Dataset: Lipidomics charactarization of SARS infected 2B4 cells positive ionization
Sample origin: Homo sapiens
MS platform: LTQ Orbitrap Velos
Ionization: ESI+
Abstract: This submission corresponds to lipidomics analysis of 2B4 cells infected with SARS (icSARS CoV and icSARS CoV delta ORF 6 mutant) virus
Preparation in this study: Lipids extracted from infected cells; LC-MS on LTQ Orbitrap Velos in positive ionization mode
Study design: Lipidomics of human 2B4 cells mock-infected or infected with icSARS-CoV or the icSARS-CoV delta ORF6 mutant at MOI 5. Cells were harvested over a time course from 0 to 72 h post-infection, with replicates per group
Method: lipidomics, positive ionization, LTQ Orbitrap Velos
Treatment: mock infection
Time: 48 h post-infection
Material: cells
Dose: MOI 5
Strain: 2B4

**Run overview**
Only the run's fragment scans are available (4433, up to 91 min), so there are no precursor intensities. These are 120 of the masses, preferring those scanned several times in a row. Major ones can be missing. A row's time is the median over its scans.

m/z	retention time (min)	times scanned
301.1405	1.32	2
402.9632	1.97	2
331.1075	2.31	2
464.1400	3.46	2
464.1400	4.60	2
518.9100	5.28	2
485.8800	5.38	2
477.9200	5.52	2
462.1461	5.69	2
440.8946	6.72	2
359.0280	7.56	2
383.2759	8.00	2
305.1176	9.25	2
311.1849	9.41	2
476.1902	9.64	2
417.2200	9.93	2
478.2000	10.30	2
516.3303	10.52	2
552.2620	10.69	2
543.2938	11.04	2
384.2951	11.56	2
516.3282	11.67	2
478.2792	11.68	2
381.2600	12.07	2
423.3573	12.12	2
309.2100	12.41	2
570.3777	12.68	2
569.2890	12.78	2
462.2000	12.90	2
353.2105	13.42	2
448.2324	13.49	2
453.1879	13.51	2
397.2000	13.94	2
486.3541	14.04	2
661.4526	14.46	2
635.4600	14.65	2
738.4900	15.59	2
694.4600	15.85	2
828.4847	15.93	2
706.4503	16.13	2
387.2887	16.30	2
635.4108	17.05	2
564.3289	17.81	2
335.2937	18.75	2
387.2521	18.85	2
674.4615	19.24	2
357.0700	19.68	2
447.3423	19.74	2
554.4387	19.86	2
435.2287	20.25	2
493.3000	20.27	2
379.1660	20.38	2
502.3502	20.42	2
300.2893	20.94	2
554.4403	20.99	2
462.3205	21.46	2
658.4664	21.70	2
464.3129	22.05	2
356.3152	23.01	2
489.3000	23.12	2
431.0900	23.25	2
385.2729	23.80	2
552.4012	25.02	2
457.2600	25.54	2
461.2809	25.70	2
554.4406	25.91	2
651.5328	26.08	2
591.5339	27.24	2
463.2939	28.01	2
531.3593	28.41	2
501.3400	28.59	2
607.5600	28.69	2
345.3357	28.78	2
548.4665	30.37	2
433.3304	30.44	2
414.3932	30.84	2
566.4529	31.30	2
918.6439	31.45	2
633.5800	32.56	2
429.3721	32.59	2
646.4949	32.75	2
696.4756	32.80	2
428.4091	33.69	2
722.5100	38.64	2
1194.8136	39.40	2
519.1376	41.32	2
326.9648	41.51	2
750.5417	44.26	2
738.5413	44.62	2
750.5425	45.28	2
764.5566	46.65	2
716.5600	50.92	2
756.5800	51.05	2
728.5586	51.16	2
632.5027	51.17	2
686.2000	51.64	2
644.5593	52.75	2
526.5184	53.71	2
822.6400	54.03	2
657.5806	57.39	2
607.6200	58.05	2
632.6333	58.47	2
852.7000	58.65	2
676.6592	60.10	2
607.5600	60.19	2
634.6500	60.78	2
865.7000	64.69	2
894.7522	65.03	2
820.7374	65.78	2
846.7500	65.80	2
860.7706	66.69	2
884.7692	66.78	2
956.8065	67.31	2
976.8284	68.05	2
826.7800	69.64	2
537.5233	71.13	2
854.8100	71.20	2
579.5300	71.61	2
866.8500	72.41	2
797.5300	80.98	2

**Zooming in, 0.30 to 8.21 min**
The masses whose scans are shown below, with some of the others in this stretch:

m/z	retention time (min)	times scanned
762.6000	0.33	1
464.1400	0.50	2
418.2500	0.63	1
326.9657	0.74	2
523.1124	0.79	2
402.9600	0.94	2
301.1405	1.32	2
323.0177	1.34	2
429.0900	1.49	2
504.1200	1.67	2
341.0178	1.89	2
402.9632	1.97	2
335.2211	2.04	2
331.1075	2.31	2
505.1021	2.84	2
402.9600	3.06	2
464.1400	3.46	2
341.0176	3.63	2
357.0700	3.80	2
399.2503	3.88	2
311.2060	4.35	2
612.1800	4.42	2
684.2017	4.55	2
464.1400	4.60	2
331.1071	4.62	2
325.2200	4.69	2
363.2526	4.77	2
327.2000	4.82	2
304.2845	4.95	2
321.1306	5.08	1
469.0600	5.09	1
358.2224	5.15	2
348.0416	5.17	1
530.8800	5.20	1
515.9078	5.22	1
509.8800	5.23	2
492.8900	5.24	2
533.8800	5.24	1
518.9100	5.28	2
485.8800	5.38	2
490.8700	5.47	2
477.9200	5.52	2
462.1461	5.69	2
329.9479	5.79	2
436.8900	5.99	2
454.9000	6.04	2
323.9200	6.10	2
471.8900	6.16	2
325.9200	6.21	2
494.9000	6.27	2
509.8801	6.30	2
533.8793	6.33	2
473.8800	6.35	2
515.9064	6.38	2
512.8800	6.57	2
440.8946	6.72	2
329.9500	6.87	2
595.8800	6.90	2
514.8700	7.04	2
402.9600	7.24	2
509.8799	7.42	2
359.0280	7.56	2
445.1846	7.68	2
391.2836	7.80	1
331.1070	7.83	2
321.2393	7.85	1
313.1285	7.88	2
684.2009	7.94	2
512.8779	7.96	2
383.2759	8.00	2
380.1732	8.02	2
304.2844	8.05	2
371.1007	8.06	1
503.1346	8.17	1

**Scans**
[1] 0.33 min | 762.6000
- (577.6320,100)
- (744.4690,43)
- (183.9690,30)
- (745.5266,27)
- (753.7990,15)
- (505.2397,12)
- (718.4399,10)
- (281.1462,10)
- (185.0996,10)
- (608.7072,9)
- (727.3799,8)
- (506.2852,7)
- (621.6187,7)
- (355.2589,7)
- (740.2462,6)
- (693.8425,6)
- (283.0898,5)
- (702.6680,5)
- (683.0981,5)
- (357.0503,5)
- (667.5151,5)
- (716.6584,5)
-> Ion formula probably C42H85NO8P+. Much of the strong signal is not assigned to this ion.

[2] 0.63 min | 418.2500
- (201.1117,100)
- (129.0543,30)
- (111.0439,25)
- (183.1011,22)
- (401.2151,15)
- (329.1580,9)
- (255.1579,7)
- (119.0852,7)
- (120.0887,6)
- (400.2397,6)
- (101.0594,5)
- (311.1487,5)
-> Low-mass fragments fit 129.0543 C6H9O3+, 119.0852 C9H11+, 111.0439 C6H7O2+, 101.0594 C5H9O2+.

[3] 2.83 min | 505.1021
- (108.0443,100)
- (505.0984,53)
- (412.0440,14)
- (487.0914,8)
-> Tentative formulas, best first: C29H17N2O7+, score 0.29. Low-mass fragments fit 108.0443 C6H6NO+.

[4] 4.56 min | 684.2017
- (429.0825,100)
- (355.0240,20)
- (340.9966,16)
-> Reads as siloxane background ion. This scan alone may not settle the call.

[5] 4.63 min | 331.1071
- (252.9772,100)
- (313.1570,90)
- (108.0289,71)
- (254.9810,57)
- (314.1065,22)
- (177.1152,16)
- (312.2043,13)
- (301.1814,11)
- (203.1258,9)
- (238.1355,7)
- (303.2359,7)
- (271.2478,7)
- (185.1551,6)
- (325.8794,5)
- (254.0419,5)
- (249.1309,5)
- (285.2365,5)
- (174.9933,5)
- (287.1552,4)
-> Ion formula probably C20H15N2O3+. This scan alone may not settle the call. Much of the strong signal is not assigned to this ion.

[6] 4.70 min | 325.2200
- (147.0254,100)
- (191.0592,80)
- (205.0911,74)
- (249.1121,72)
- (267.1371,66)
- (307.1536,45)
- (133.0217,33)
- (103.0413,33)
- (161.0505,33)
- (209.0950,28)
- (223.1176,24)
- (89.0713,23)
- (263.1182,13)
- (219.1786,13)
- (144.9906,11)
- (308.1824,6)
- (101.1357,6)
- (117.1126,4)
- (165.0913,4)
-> Ion formula probably C15H33O7+. This scan alone may not settle the call. Much of the strong signal is not assigned to this ion.

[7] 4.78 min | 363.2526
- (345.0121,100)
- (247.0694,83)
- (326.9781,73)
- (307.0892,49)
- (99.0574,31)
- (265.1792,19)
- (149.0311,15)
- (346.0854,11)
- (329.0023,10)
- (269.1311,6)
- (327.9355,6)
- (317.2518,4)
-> Ion formula probably C22H35O4+. This scan alone may not settle the call. Much of the strong signal is not assigned to this ion.

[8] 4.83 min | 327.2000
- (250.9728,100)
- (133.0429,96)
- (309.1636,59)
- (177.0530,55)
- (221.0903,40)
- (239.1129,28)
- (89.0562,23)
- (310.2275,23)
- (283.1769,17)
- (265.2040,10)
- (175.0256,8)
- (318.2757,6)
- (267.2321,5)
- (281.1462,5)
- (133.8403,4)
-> Ion formula probably C14H31O8+. This scan alone may not settle the call. Much of the strong signal is not assigned to this ion.

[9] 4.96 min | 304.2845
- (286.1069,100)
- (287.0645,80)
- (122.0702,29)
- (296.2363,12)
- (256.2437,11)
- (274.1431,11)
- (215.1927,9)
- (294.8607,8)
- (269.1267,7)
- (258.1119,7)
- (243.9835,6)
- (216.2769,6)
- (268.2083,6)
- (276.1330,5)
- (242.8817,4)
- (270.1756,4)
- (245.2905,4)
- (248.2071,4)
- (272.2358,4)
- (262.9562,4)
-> Composition C17H38NO3+; not identified further. This scan alone may not settle the call. Much of the strong signal is not assigned to this ion.

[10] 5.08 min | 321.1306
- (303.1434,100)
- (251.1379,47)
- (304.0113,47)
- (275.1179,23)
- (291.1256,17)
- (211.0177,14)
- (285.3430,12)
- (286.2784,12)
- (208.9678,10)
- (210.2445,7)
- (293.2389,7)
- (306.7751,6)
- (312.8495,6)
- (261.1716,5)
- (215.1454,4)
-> Ion formula probably C15H22NaO6+. This scan alone may not settle the call. Much of the strong signal is not assigned to this ion.

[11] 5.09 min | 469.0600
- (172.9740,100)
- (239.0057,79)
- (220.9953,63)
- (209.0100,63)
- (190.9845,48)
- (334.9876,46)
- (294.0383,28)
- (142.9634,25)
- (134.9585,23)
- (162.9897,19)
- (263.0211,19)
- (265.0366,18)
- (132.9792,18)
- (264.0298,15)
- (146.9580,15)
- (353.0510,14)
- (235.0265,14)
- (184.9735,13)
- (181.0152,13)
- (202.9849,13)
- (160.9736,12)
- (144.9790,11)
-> Reads as metal adduct ion.

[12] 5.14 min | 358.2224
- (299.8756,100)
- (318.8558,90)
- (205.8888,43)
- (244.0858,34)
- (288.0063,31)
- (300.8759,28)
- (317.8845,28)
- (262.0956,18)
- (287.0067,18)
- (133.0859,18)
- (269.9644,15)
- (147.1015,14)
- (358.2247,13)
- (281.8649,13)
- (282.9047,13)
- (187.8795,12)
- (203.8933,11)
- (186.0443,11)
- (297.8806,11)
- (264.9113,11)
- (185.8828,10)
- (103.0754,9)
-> Low-mass fragments fit 147.1015 C7H15O3+, 133.0859 C6H13O3+, 103.0754 C5H11O2+.

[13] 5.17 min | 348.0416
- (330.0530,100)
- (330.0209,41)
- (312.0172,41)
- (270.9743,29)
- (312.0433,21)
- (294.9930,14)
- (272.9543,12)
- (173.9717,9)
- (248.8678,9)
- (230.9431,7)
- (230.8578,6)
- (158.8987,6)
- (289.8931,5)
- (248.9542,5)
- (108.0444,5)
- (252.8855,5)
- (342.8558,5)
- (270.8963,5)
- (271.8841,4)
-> Reads as inorganic or metal-containing ion.

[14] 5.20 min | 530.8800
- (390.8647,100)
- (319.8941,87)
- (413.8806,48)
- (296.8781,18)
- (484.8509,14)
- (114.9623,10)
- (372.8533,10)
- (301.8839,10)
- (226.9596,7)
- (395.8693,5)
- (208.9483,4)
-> Reads as inorganic or metal-containing ion.

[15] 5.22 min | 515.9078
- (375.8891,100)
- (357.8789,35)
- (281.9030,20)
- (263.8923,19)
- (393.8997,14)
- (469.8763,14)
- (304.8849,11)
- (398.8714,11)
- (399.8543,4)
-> Reads as inorganic or metal-containing ion.

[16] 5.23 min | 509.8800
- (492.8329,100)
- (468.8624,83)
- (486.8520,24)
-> Reads as inorganic or metal-containing ion. This scan alone may not settle the call.

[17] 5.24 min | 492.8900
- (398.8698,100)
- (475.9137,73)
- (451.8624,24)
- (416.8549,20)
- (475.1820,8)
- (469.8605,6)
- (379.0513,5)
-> Reads as inorganic or metal-containing ion.

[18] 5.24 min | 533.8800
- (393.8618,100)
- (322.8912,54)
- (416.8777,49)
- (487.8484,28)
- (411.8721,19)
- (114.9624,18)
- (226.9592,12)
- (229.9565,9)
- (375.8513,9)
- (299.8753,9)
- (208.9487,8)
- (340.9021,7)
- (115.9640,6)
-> Reads as inorganic or metal-containing ion.

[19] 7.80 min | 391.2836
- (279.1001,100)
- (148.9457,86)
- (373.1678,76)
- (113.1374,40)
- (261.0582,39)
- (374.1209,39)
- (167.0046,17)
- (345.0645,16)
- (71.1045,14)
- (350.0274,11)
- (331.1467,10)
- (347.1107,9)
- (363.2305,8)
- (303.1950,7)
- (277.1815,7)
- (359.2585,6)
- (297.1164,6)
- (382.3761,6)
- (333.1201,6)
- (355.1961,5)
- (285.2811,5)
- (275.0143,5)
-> Ion formula probably C24H39O4+. Much of the strong signal is not assigned to this ion.

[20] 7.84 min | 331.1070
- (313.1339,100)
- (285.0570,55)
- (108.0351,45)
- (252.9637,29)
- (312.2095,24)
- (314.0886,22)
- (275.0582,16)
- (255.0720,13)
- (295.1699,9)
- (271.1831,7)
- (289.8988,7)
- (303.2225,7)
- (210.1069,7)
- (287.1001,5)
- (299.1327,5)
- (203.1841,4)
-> Ion formula probably C20H15N2O3+. This scan alone may not settle the call. Much of the strong signal is not assigned to this ion.

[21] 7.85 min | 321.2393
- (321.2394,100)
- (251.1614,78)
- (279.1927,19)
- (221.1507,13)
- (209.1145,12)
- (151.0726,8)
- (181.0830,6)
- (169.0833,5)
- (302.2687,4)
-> Tentative formulas, best first: C18H34NaO3+, score 0.13. Precursor loses C3H6 to 279.1927.

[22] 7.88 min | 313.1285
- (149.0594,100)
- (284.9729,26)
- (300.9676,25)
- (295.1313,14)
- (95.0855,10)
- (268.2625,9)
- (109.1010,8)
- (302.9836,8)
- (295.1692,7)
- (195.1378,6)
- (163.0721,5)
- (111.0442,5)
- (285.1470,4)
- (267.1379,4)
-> Low-mass fragments fit 109.1010 C8H13+, 95.0855 C7H11+.

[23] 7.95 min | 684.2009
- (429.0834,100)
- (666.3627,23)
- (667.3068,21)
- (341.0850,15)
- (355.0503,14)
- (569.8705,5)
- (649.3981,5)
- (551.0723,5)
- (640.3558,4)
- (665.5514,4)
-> Reads as siloxane background ion. This scan alone may not settle the call.

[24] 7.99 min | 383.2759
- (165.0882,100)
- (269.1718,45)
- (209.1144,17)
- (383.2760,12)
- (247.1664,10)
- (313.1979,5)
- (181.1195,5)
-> Tentative formulas, best first: C20H40NaO5+, score 0.20.

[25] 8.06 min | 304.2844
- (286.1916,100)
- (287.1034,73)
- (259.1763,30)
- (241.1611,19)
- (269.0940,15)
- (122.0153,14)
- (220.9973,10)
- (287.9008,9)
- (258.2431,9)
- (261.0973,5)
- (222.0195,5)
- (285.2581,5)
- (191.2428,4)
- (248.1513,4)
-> Composition C17H38NO3+; not identified further. This scan alone may not settle the call. Much of the strong signal is not assigned to this ion.

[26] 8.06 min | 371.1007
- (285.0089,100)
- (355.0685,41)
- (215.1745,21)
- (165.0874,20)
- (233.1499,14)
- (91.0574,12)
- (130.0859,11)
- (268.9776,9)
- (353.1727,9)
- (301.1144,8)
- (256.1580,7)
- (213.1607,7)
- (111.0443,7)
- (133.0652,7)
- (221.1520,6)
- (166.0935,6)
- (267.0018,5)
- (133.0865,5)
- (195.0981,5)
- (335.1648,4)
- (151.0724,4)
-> Low-mass fragments fit 130.0859 C6H12NO2+, 111.0443 C6H7O2+.

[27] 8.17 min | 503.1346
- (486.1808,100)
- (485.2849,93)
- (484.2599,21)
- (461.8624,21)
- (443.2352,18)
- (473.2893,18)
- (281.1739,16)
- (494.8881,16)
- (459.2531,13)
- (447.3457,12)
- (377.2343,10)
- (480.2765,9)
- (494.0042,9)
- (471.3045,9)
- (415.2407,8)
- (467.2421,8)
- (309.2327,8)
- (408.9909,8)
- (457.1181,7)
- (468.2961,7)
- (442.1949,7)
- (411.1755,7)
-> Ion formula probably C29H19N4O5+. This scan alone may not settle the call.

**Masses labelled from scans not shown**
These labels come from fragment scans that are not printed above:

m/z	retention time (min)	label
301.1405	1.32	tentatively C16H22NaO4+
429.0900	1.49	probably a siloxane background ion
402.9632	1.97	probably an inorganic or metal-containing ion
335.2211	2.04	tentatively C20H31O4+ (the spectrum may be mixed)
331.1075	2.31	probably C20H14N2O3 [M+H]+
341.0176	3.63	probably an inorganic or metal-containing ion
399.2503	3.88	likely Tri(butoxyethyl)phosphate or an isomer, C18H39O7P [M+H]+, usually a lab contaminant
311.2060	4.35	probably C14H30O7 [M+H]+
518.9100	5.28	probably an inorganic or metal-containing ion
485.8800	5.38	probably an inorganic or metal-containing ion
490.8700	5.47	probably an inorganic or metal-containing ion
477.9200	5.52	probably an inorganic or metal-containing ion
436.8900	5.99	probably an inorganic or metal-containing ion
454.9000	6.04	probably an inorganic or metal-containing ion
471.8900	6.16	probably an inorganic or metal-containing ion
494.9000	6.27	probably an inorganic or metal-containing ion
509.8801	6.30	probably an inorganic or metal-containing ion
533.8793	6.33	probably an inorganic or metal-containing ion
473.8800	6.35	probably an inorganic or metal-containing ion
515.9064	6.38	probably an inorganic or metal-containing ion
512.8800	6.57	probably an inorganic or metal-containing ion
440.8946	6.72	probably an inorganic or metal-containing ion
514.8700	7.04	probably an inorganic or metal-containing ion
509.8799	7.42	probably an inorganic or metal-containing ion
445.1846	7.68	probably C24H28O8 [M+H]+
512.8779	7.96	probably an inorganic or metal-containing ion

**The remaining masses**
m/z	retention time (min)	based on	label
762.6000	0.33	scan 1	tentatively C42H85NO8P+ (the spectrum may be mixed)
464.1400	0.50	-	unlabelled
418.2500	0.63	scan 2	unlabelled
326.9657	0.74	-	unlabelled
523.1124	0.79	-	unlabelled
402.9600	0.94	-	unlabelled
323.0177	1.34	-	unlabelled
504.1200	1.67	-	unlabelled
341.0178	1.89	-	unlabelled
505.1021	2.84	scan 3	unlabelled
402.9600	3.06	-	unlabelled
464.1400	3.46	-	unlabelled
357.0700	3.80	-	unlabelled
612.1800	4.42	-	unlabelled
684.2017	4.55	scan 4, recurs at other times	probably a siloxane background ion (perhaps background, or a peak's tail)
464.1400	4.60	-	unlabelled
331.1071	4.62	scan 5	tentatively C20H15N2O3+ (the spectrum may be mixed)
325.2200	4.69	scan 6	tentatively C15H33O7+ (the spectrum may be mixed)
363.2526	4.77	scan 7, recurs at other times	tentatively C22H35O4+ (the spectrum may be mixed) (perhaps background, or a peak's tail)
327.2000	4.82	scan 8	tentatively C14H31O8+ (the spectrum may be mixed)
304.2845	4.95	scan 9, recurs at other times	probably C17H38NO3+ (the spectrum may be mixed) (perhaps background, or a peak's tail)
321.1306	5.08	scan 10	tentatively C15H22NaO6+ (the spectrum may be mixed)
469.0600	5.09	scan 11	probably a metal adduct ion
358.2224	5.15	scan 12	unlabelled
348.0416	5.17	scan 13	probably an inorganic or metal-containing ion
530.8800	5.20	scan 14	probably an inorganic or metal-containing ion
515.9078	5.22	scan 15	probably an inorganic or metal-containing ion
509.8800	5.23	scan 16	probably an inorganic or metal-containing ion
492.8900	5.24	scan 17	probably an inorganic or metal-containing ion
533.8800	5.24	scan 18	probably an inorganic or metal-containing ion
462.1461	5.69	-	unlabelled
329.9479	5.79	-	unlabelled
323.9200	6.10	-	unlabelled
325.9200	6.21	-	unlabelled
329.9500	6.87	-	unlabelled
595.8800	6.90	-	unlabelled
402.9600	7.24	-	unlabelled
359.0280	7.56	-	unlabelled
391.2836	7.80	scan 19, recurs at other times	tentatively C24H39O4+ (the spectrum may be mixed) (perhaps background, or a peak's tail)
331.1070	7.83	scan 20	tentatively C20H15N2O3+ (the spectrum may be mixed)
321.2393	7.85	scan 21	unlabelled
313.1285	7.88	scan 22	unlabelled
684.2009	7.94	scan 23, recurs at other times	probably a siloxane background ion (perhaps background, or a peak's tail)
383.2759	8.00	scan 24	unlabelled
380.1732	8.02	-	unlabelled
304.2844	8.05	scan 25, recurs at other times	probably C17H38NO3+ (the spectrum may be mixed) (perhaps background, or a peak's tail)
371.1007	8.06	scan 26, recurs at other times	unlabelled (perhaps background, or a peak's tail)
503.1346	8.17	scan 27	tentatively C29H19N4O5+